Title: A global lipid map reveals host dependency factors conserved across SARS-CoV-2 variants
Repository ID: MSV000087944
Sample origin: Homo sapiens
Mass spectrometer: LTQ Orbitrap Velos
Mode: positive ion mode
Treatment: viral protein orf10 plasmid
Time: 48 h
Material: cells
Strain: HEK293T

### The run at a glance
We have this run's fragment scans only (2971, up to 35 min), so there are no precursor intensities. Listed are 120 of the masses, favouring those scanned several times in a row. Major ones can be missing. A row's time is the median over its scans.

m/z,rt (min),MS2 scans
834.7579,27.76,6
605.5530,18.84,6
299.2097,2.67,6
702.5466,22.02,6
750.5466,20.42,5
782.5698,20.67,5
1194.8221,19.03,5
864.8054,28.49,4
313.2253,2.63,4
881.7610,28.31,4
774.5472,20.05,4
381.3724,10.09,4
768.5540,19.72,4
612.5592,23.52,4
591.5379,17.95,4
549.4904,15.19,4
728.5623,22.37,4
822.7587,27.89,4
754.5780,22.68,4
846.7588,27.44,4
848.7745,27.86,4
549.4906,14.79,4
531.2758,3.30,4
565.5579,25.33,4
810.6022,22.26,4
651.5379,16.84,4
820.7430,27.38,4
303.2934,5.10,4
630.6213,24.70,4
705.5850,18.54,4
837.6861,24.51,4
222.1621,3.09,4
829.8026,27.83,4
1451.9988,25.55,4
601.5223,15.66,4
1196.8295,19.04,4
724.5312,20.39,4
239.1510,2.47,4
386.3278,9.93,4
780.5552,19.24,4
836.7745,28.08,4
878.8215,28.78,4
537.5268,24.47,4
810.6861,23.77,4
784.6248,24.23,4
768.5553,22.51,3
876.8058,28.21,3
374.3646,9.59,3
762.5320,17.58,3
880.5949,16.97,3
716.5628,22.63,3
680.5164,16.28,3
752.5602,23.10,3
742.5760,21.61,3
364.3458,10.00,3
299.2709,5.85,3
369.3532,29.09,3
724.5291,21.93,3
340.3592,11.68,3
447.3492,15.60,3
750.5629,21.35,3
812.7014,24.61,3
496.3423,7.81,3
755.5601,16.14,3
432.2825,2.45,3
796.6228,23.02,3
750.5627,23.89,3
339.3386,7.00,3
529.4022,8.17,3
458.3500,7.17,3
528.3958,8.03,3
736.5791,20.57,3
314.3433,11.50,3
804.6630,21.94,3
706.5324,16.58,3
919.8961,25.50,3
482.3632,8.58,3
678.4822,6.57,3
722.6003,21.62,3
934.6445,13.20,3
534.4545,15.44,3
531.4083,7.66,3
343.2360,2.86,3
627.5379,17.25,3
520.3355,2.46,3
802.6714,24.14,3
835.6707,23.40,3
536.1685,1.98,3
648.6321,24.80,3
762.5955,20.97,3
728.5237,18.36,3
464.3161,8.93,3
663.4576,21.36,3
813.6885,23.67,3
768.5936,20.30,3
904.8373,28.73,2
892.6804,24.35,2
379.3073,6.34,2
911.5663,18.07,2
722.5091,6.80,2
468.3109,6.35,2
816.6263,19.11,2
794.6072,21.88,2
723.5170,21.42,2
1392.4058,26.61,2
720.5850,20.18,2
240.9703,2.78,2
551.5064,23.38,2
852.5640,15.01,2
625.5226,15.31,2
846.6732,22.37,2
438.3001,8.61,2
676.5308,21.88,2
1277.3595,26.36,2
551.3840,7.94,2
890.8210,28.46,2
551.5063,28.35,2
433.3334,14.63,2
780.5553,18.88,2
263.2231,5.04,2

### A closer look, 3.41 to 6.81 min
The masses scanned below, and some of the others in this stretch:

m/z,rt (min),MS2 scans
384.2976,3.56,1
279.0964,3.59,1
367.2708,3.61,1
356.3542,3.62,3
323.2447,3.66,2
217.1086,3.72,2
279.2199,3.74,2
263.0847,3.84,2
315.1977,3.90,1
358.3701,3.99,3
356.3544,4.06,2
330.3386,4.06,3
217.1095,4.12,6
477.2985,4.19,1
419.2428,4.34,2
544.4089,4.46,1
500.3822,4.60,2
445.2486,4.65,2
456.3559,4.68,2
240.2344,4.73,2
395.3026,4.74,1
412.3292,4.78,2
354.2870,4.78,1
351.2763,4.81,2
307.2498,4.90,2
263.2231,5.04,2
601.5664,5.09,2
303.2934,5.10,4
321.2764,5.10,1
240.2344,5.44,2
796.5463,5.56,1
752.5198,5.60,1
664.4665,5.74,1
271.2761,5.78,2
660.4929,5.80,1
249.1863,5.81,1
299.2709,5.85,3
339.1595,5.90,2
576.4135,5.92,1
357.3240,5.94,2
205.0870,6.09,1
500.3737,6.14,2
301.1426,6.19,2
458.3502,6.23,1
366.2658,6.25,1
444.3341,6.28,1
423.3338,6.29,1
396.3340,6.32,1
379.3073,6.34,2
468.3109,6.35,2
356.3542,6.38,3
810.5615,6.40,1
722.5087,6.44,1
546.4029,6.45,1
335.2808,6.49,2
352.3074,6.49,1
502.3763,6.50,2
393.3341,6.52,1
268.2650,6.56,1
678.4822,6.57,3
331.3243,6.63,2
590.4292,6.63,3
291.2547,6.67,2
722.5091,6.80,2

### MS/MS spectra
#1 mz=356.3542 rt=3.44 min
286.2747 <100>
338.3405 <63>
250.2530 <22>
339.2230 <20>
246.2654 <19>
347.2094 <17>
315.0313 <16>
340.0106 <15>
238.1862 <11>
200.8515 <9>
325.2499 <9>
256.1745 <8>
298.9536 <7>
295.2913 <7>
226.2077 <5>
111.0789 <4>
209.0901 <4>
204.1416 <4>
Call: Likely formula C22H45NO2 ([M+H]+, ion C22H46NO2+).

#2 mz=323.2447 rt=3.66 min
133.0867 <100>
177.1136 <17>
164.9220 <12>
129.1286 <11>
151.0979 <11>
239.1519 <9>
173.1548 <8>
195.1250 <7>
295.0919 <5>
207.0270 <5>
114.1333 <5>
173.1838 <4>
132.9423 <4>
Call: Likely formula C16H34O6 ([M+H]+, ion C16H35O6+). (p = 0.98)

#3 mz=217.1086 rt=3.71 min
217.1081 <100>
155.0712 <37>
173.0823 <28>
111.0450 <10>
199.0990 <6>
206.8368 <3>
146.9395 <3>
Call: Formula candidates: C10H17O5+, score 0.82. The first would be C10H16O5 as [M+H]+. Precursor loses H2O to 199.0990. Low-mass fragments fit 173.0823 C8H13O4+, 155.0712 C8H11O3+, 111.0450 C6H7O2+.

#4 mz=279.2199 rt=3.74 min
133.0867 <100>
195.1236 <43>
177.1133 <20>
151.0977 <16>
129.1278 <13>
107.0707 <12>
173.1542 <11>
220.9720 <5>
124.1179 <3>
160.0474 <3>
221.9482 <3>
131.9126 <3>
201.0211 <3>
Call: Low-mass fragments fit 129.1278 C8H17O+.

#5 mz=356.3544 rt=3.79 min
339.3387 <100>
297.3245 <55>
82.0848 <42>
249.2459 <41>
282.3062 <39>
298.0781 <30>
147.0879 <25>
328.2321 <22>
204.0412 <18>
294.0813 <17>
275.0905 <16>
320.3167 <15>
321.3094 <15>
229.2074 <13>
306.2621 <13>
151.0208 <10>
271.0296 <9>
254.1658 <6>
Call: Best ion formula, uncertain: C22H46NO2+. This scan alone may not settle the call. Some main peaks are unassigned, so the spectrum may be mixed.

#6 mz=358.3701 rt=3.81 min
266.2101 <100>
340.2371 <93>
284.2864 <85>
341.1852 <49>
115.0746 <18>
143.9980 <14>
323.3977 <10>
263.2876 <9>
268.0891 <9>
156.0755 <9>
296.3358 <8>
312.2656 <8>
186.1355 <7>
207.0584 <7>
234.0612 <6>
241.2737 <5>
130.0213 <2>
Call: Best ion formula, uncertain: C22H48NO2+. This scan alone may not settle the call. Some main peaks are unassigned, so the spectrum may be mixed.

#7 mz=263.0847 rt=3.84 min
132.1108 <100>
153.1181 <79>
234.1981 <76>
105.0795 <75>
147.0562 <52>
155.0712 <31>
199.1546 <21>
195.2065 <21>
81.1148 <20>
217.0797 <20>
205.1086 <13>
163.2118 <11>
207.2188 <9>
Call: Precursor loses CH2O2 to 217.0797.

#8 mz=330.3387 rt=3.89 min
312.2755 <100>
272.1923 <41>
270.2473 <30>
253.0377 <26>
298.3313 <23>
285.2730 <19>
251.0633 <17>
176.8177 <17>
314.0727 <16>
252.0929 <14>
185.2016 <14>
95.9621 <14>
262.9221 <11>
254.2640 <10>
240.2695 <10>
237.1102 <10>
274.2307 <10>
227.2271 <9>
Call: Best ion formula, uncertain: C20H44NO2+. This scan alone may not settle the call. Some main peaks are unassigned, so the spectrum may be mixed.

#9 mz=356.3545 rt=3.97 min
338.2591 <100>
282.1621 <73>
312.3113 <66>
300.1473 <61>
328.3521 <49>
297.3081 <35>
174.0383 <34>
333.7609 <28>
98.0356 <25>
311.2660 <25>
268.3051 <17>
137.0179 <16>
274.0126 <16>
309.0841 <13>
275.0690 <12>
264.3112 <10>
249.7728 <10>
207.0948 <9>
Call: Best ion formula, uncertain: C22H46NO2+. This scan alone may not settle the call. Some main peaks are unassigned, so the spectrum may be mixed.

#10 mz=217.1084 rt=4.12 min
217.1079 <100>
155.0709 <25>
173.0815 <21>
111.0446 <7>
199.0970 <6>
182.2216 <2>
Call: Best formula C10H16O5 as [M+H]+; not identified further.

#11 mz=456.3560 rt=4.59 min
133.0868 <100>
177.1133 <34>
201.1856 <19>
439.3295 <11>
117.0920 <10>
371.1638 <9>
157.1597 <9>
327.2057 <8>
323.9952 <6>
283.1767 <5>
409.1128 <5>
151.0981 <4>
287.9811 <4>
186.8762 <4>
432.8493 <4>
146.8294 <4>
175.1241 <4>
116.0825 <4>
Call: Likely formula C22H46O8 ([M+NH4]+, ion C22H50NO8+). (p = 0.97)

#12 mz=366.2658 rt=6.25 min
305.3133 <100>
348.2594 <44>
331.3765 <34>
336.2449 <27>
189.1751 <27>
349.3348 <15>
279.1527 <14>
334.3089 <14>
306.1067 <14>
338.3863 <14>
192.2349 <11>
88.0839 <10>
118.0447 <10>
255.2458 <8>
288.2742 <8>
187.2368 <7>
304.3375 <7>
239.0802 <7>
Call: Best ion formula, uncertain: C21H36NO4+. Some main peaks are unassigned, so the spectrum may be mixed.

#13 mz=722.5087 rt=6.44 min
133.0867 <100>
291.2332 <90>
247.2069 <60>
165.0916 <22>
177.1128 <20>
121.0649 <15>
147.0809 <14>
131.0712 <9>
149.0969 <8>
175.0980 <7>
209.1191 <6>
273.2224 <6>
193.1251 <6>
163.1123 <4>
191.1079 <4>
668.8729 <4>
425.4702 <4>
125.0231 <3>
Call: Tentatively CCCCCCCCCc1ccc(OCCOCCOCCOCCOCCOCCOCCOCCOCCOCCOCCO)cc1 or a related isomer (C37H68O12, [M+NH4]+). (p = 0.53). Class: Phenol ethers.
Ranked candidates for C37H68O12 [M+NH4]+: CCCCCCCCCc1ccc(OCCOCCOCCOCCOCCOCCOCCOCCOCCOCCOCCO)cc1 (0.39); CCCCCCC(C)(C)c1ccc(OCCOCCOCCOCCOCCOCCOCCOCCOCCOCCOCCO)cc1 (0.05); CCC(C)CCC(CC)c1ccc(OCCOCCOCCOCCOCCOCCOCCOCCOCCOCCOCCO)cc1 (0.05); CCCCCC(C)(CC)c1ccc(OCCOCCOCCOCCOCCOCCOCCOCCOCCOCCOCCO)cc1 (0.04); other (0.47)

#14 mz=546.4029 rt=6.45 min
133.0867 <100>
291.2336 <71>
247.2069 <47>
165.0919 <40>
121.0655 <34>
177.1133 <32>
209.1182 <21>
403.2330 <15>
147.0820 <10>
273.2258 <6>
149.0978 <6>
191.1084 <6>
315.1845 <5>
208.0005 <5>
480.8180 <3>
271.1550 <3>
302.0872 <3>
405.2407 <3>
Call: Tentatively CCCCCCCCCc1ccc(OCCOCCOCCOCCOCCOCCOCCO)cc1 or a related isomer (C29H52O8, [M+NH4]+). (p = 0.51).
Ranked candidates for C29H52O8 [M+NH4]+: CCCCCCCCCc1ccc(OCCOCCOCCOCCOCCOCCOCCO)cc1 (0.21); CCCCCCC(C)(C)c1ccc(OCCOCCOCCOCCOCCOCCOCCO)cc1 (0.17); other (0.62)

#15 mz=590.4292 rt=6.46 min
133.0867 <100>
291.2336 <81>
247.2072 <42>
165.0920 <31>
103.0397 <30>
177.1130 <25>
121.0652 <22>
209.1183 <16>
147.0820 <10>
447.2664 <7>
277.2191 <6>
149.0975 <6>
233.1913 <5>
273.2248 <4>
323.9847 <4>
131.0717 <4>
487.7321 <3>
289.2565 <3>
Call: Tentatively CCCCCCCCCc1ccc(OCCOCCOCCOCCOCCOCCOCCOCCO)cc1 or a related isomer (C31H56O9, [M+NH4]+). (p = 0.51).
Ranked candidates for C31H56O9 [M+NH4]+: CCCCCCCCCc1ccc(OCCOCCOCCOCCOCCOCCOCCOCCO)cc1 (0.22); CCCCCCC(C)(C)c1ccc(OCCOCCOCCOCCOCCOCCOCCOCCO)cc1 (0.11); other (0.67)

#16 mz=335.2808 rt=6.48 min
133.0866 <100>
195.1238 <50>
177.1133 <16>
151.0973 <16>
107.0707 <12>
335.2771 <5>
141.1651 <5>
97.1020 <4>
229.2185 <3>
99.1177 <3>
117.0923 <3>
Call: Tentatively 2-[2-[2-(2-decoxyethoxy)ethoxy]ethoxy]ethanol, CCCCCCCCCCOCCOCCOCCOCCO or a related isomer (C18H38O5, [M+H]+). (p = 0.63) Class: Organooxygen compounds.

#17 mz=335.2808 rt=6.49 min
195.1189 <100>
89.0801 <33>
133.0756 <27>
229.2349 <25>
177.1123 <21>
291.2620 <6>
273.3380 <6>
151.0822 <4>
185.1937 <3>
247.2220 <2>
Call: The ion is C18H39O5+. This scan alone may not settle the call. Some main peaks are unassigned, so the spectrum may be mixed.

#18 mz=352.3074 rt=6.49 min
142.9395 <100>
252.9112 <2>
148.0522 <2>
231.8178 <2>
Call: The ion is C18H42NO5+. Another ion of the same compound would help confirm this. Some main peaks are unassigned, so the spectrum may be mixed.

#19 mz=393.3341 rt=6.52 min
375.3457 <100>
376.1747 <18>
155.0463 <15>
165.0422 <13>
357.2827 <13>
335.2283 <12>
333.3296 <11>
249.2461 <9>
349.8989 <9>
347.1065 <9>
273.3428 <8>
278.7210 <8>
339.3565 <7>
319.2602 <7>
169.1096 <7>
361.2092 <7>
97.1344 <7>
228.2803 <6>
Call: Low-mass fragments fit 169.1096 C7H13N4O+, 155.0463 C6H7N2O3+.

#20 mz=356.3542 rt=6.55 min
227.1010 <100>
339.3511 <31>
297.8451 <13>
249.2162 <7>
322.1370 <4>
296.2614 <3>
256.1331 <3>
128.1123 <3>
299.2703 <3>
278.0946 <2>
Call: Best ion formula, uncertain: C22H46NO2+. Some main peaks are unassigned, so the spectrum may be mixed.

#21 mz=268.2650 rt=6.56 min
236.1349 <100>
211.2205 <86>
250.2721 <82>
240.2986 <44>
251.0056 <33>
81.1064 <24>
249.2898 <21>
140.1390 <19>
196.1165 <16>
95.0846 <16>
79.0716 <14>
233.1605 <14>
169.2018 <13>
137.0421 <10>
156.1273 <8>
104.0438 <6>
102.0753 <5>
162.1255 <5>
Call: Best ion formula, uncertain: C17H34NO+. This scan alone may not settle the call. Some main peaks are unassigned, so the spectrum may be mixed.

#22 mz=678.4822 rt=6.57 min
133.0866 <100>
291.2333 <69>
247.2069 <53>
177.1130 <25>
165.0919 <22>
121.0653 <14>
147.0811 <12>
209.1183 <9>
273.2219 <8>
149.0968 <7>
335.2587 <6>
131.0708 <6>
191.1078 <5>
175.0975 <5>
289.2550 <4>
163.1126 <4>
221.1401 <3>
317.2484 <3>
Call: Tentatively CCCCCCCCCc1ccc(OCCOCCOCCOCCOCCOCCOCCOCCOCCOCCO)cc1 or a related isomer (C35H64O11, [M+NH4]+). (p = 0.53).
Ranked candidates for C35H64O11 [M+NH4]+: CCCCCCCCCc1ccc(OCCOCCOCCOCCOCCOCCOCCOCCOCCOCCO)cc1 (0.34); CC(C)CC(C)CC(C)c1ccc(OCCOCCOCCOCCOCCOCCOCCOCCOCCOCCO)cc1 (0.06); CCC(C)CCC(CC)c1ccc(OCCOCCOCCOCCOCCOCCOCCOCCOCCOCCO)cc1 (0.06); CCCCCCC(C)(C)c1ccc(OCCOCCOCCOCCOCCOCCOCCOCCOCCOCCO)cc1 (0.04); CC(C)CCCCCCc1ccc(OCCOCCOCCOCCOCCOCCOCCOCCOCCOCCO)cc1 (0.03); other (0.47)

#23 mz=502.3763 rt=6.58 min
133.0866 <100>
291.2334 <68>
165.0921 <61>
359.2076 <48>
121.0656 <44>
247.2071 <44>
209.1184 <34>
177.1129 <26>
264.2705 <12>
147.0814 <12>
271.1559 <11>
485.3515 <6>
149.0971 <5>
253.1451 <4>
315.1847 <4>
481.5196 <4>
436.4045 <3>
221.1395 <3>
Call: Tentatively CCCCCCCCCc1ccc(OCCOCCOCCOCCOCCOCCO)cc1 or a related isomer (C27H48O7, [M+NH4]+). (p = 0.51). Class: Benzene and substituted derivatives.
Ranked candidates for C27H48O7 [M+NH4]+: CCCCCCCCCc1ccc(OCCOCCOCCOCCOCCOCCO)cc1 (0.37); CCCCCCC(C)(C)c1ccc(OCCOCCOCCOCCOCCOCCO)cc1 (0.29); CCC(C)CCC(CC)c1ccc(OCCOCCOCCOCCOCCOCCO)cc1 (0.04); other (0.30)

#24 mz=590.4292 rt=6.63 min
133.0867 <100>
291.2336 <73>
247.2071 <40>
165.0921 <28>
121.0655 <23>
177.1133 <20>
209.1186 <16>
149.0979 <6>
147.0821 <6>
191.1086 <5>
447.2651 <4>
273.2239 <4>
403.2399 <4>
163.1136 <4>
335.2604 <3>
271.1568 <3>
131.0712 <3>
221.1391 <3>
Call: Tentatively CCCCCCCCCc1ccc(OCCOCCOCCOCCOCCOCCOCCOCCO)cc1 or a related isomer (C31H56O9, [M+NH4]+). (p = 0.52).
Ranked candidates for C31H56O9 [M+NH4]+: CCCCCCCCCc1ccc(OCCOCCOCCOCCOCCOCCOCCOCCO)cc1 (0.29); CCC(C)CCC(CC)c1ccc(OCCOCCOCCOCCOCCOCCOCCOCCO)cc1 (0.04); CCCCCCC(C)(C)c1ccc(OCCOCCOCCOCCOCCOCCOCCOCCO)cc1 (0.04); CCCCC(CCCC)c1ccc(OCCOCCOCCOCCOCCOCCOCCOCCO)cc1 (0.03); other (0.60)

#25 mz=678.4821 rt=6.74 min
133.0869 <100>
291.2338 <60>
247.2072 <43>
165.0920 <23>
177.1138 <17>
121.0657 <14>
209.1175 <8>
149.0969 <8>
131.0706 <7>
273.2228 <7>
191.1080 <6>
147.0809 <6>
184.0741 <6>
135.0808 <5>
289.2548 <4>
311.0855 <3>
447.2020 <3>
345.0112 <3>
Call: Tentatively CCCCCCCCCc1ccc(OCCOCCOCCOCCOCCOCCOCCOCCOCCOCCO)cc1 or a related isomer (C35H64O11, [M+NH4]+). (p = 0.52).
Ranked candidates for C35H64O11 [M+NH4]+: CCCCCCCCCc1ccc(OCCOCCOCCOCCOCCOCCOCCOCCOCCOCCO)cc1 (0.34); CC(C)CC(C)CC(C)c1ccc(OCCOCCOCCOCCOCCOCCOCCOCCOCCOCCO)cc1 (0.06); CCC(C)CCC(CC)c1ccc(OCCOCCOCCOCCOCCOCCOCCOCCOCCOCCO)cc1 (0.06); CCCCCCC(C)(C)c1ccc(OCCOCCOCCOCCOCCOCCOCCOCCOCCOCCO)cc1 (0.04); CC(C)CCCCCCc1ccc(OCCOCCOCCOCCOCCOCCOCCOCCOCCOCCO)cc1 (0.03); other (0.47)

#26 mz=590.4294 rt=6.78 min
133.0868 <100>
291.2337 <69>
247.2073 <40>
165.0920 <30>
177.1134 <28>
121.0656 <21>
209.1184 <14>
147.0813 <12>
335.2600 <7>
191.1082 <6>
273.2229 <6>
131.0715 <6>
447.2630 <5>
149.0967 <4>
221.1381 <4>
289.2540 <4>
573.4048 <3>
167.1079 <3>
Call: Tentatively CCCCCCCCCc1ccc(OCCOCCOCCOCCOCCOCCOCCOCCO)cc1 or a related isomer (C31H56O9, [M+NH4]+). (p = 0.52).
Ranked candidates for C31H56O9 [M+NH4]+: CCCCCCCCCc1ccc(OCCOCCOCCOCCOCCOCCOCCOCCO)cc1 (0.32); CCCCCCC(C)(C)c1ccc(OCCOCCOCCOCCOCCOCCOCCOCCO)cc1 (0.06); CCC(C)CCC(CC)c1ccc(OCCOCCOCCOCCOCCOCCOCCOCCO)cc1 (0.04); CCCCC(CCCC)c1ccc(OCCOCCOCCOCCOCCOCCOCCOCCO)cc1 (0.04); CCCCCC(C)(CC)c1ccc(OCCOCCOCCOCCOCCOCCOCCOCCO)cc1 (0.03); other (0.51)

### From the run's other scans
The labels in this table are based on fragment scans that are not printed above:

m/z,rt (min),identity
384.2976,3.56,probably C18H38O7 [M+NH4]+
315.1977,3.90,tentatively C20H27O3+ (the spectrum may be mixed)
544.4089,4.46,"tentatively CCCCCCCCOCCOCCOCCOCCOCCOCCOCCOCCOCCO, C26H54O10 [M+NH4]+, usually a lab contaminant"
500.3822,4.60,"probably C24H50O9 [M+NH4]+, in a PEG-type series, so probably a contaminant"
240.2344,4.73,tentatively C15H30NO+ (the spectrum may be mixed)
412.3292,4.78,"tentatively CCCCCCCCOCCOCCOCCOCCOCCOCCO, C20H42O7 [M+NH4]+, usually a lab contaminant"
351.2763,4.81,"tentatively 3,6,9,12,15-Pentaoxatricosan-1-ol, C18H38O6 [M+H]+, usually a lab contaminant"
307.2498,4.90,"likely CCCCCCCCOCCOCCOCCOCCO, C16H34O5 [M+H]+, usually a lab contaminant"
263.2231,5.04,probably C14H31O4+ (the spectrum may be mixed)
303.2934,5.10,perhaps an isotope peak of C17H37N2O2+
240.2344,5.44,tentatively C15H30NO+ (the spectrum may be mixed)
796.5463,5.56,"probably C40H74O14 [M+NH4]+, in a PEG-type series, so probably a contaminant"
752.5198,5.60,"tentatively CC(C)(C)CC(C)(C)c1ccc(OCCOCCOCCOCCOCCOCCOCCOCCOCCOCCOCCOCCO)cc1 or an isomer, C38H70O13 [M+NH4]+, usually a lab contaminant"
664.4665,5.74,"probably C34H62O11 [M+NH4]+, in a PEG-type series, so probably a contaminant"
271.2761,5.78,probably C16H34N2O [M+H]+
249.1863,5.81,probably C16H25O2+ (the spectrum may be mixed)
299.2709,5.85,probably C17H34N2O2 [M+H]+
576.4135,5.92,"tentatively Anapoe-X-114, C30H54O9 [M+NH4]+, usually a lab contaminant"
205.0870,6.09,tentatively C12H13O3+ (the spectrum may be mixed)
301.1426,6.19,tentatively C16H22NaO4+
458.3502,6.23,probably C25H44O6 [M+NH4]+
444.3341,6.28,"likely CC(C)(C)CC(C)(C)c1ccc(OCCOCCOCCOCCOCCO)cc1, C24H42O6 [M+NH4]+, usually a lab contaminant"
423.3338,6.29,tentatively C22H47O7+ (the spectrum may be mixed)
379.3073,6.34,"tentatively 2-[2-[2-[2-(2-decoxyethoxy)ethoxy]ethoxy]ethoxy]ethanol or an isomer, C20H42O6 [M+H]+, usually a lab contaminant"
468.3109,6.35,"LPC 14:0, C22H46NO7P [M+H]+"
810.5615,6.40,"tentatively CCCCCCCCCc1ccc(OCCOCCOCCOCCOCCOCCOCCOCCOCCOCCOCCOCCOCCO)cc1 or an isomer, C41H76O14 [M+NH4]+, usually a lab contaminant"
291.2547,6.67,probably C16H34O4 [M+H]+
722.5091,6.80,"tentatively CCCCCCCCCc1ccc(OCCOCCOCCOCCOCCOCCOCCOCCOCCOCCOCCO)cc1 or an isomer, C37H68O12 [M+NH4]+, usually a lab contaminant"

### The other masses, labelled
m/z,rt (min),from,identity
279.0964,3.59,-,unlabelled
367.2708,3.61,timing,probably [M+H]+ of the molecule that gives 384.2976 (C18H38O7)
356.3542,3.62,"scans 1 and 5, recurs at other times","probably C22H45NO2 [M+H]+ (perhaps background, or a peak's tail)"
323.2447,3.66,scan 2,probably C16H34O6 [M+H]+
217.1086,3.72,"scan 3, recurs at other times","unlabelled (perhaps background, or a peak's tail)"
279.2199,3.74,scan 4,unlabelled
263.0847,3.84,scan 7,unlabelled
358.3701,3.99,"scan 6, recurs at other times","tentatively C22H48NO2+ (the spectrum may be mixed) (perhaps background, or a peak's tail)"
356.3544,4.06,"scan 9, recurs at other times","tentatively C22H46NO2+ (the spectrum may be mixed) (perhaps background, or a peak's tail)"
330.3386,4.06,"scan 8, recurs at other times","tentatively C20H44NO2+ (the spectrum may be mixed) (perhaps background, or a peak's tail)"
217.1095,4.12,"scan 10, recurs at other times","probably C10H16O5 [M+H]+ (perhaps background, or a peak's tail)"
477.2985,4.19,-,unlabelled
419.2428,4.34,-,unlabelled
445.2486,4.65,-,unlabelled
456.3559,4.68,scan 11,"probably C22H46O8 [M+NH4]+, in a PEG-type series, so probably a contaminant"
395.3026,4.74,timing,"probably [M+H]+ of the molecule that gives 412.3292 (tentatively CCCCCCCCOCCOCCOCCOCCOCCOCCO), usually a lab contaminant"
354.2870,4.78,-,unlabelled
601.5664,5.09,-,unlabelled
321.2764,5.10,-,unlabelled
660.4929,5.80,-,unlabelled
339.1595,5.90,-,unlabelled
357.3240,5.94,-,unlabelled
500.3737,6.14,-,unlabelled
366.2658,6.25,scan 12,tentatively C21H36NO4+ (the spectrum may be mixed)
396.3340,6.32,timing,"probably [M+NH4]+ of the molecule that gives 379.3073 (C20H42O6), usually a lab contaminant"
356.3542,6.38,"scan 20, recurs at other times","tentatively C22H46NO2+ (the spectrum may be mixed) (perhaps background, or a peak's tail)"
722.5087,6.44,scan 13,"tentatively CCCCCCCCCc1ccc(OCCOCCOCCOCCOCCOCCOCCOCCOCCOCCOCCO)cc1 or an isomer, C37H68O12 [M+NH4]+, usually a lab contaminant"
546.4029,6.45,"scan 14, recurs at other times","tentatively CCCCCCCCCc1ccc(OCCOCCOCCOCCOCCOCCOCCO)cc1 or an isomer, C29H52O8 [M+NH4]+, usually a lab contaminant (perhaps background, or a peak's tail)"
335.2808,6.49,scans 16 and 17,"tentatively 2-[2-[2-(2-decoxyethoxy)ethoxy]ethoxy]ethanol or an isomer, C18H38O5 [M+H]+, usually a lab contaminant"
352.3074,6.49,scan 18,probably C18H42NO5+ (the spectrum may be mixed)
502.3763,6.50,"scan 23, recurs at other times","tentatively CCCCCCCCCc1ccc(OCCOCCOCCOCCOCCOCCO)cc1 or an isomer, C27H48O7 [M+NH4]+, usually a lab contaminant (perhaps background, or a peak's tail)"
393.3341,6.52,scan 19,unlabelled
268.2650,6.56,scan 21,tentatively C17H34NO+ (the spectrum may be mixed)
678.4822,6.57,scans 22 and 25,"tentatively CCCCCCCCCc1ccc(OCCOCCOCCOCCOCCOCCOCCOCCOCCOCCO)cc1 or an isomer, C35H64O11 [M+NH4]+, usually a lab contaminant"
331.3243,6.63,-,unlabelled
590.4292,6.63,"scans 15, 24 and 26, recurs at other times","tentatively CCCCCCCCCc1ccc(OCCOCCOCCOCCOCCOCCOCCOCCO)cc1 or an isomer, C31H56O9 [M+NH4]+, usually a lab contaminant (perhaps background, or a peak's tail)"

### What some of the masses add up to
- At 3.56 min, 2 masses probably come from one molecule, C18H38O7: 384.2976 [M+NH4]+ and 367.2708 [M+H]+.
- At 4.78 min, 2 masses probably come from one molecule, tentatively CCCCCCCCOCCOCCOCCOCCOCCOCCO (C20H42O7), usually a lab contaminant: 412.3292 [M+NH4]+ and 395.3026 [M+H]+.
- At 6.34 min, 2 masses probably come from one molecule, tentatively 2-[2-[2-[2-(2-decoxyethoxy)ethoxy]ethoxy]ethoxy]ethanol or an isomer (C20H42O6), usually a lab contaminant: 379.3073 [M+H]+ and 396.3340 [M+NH4]+.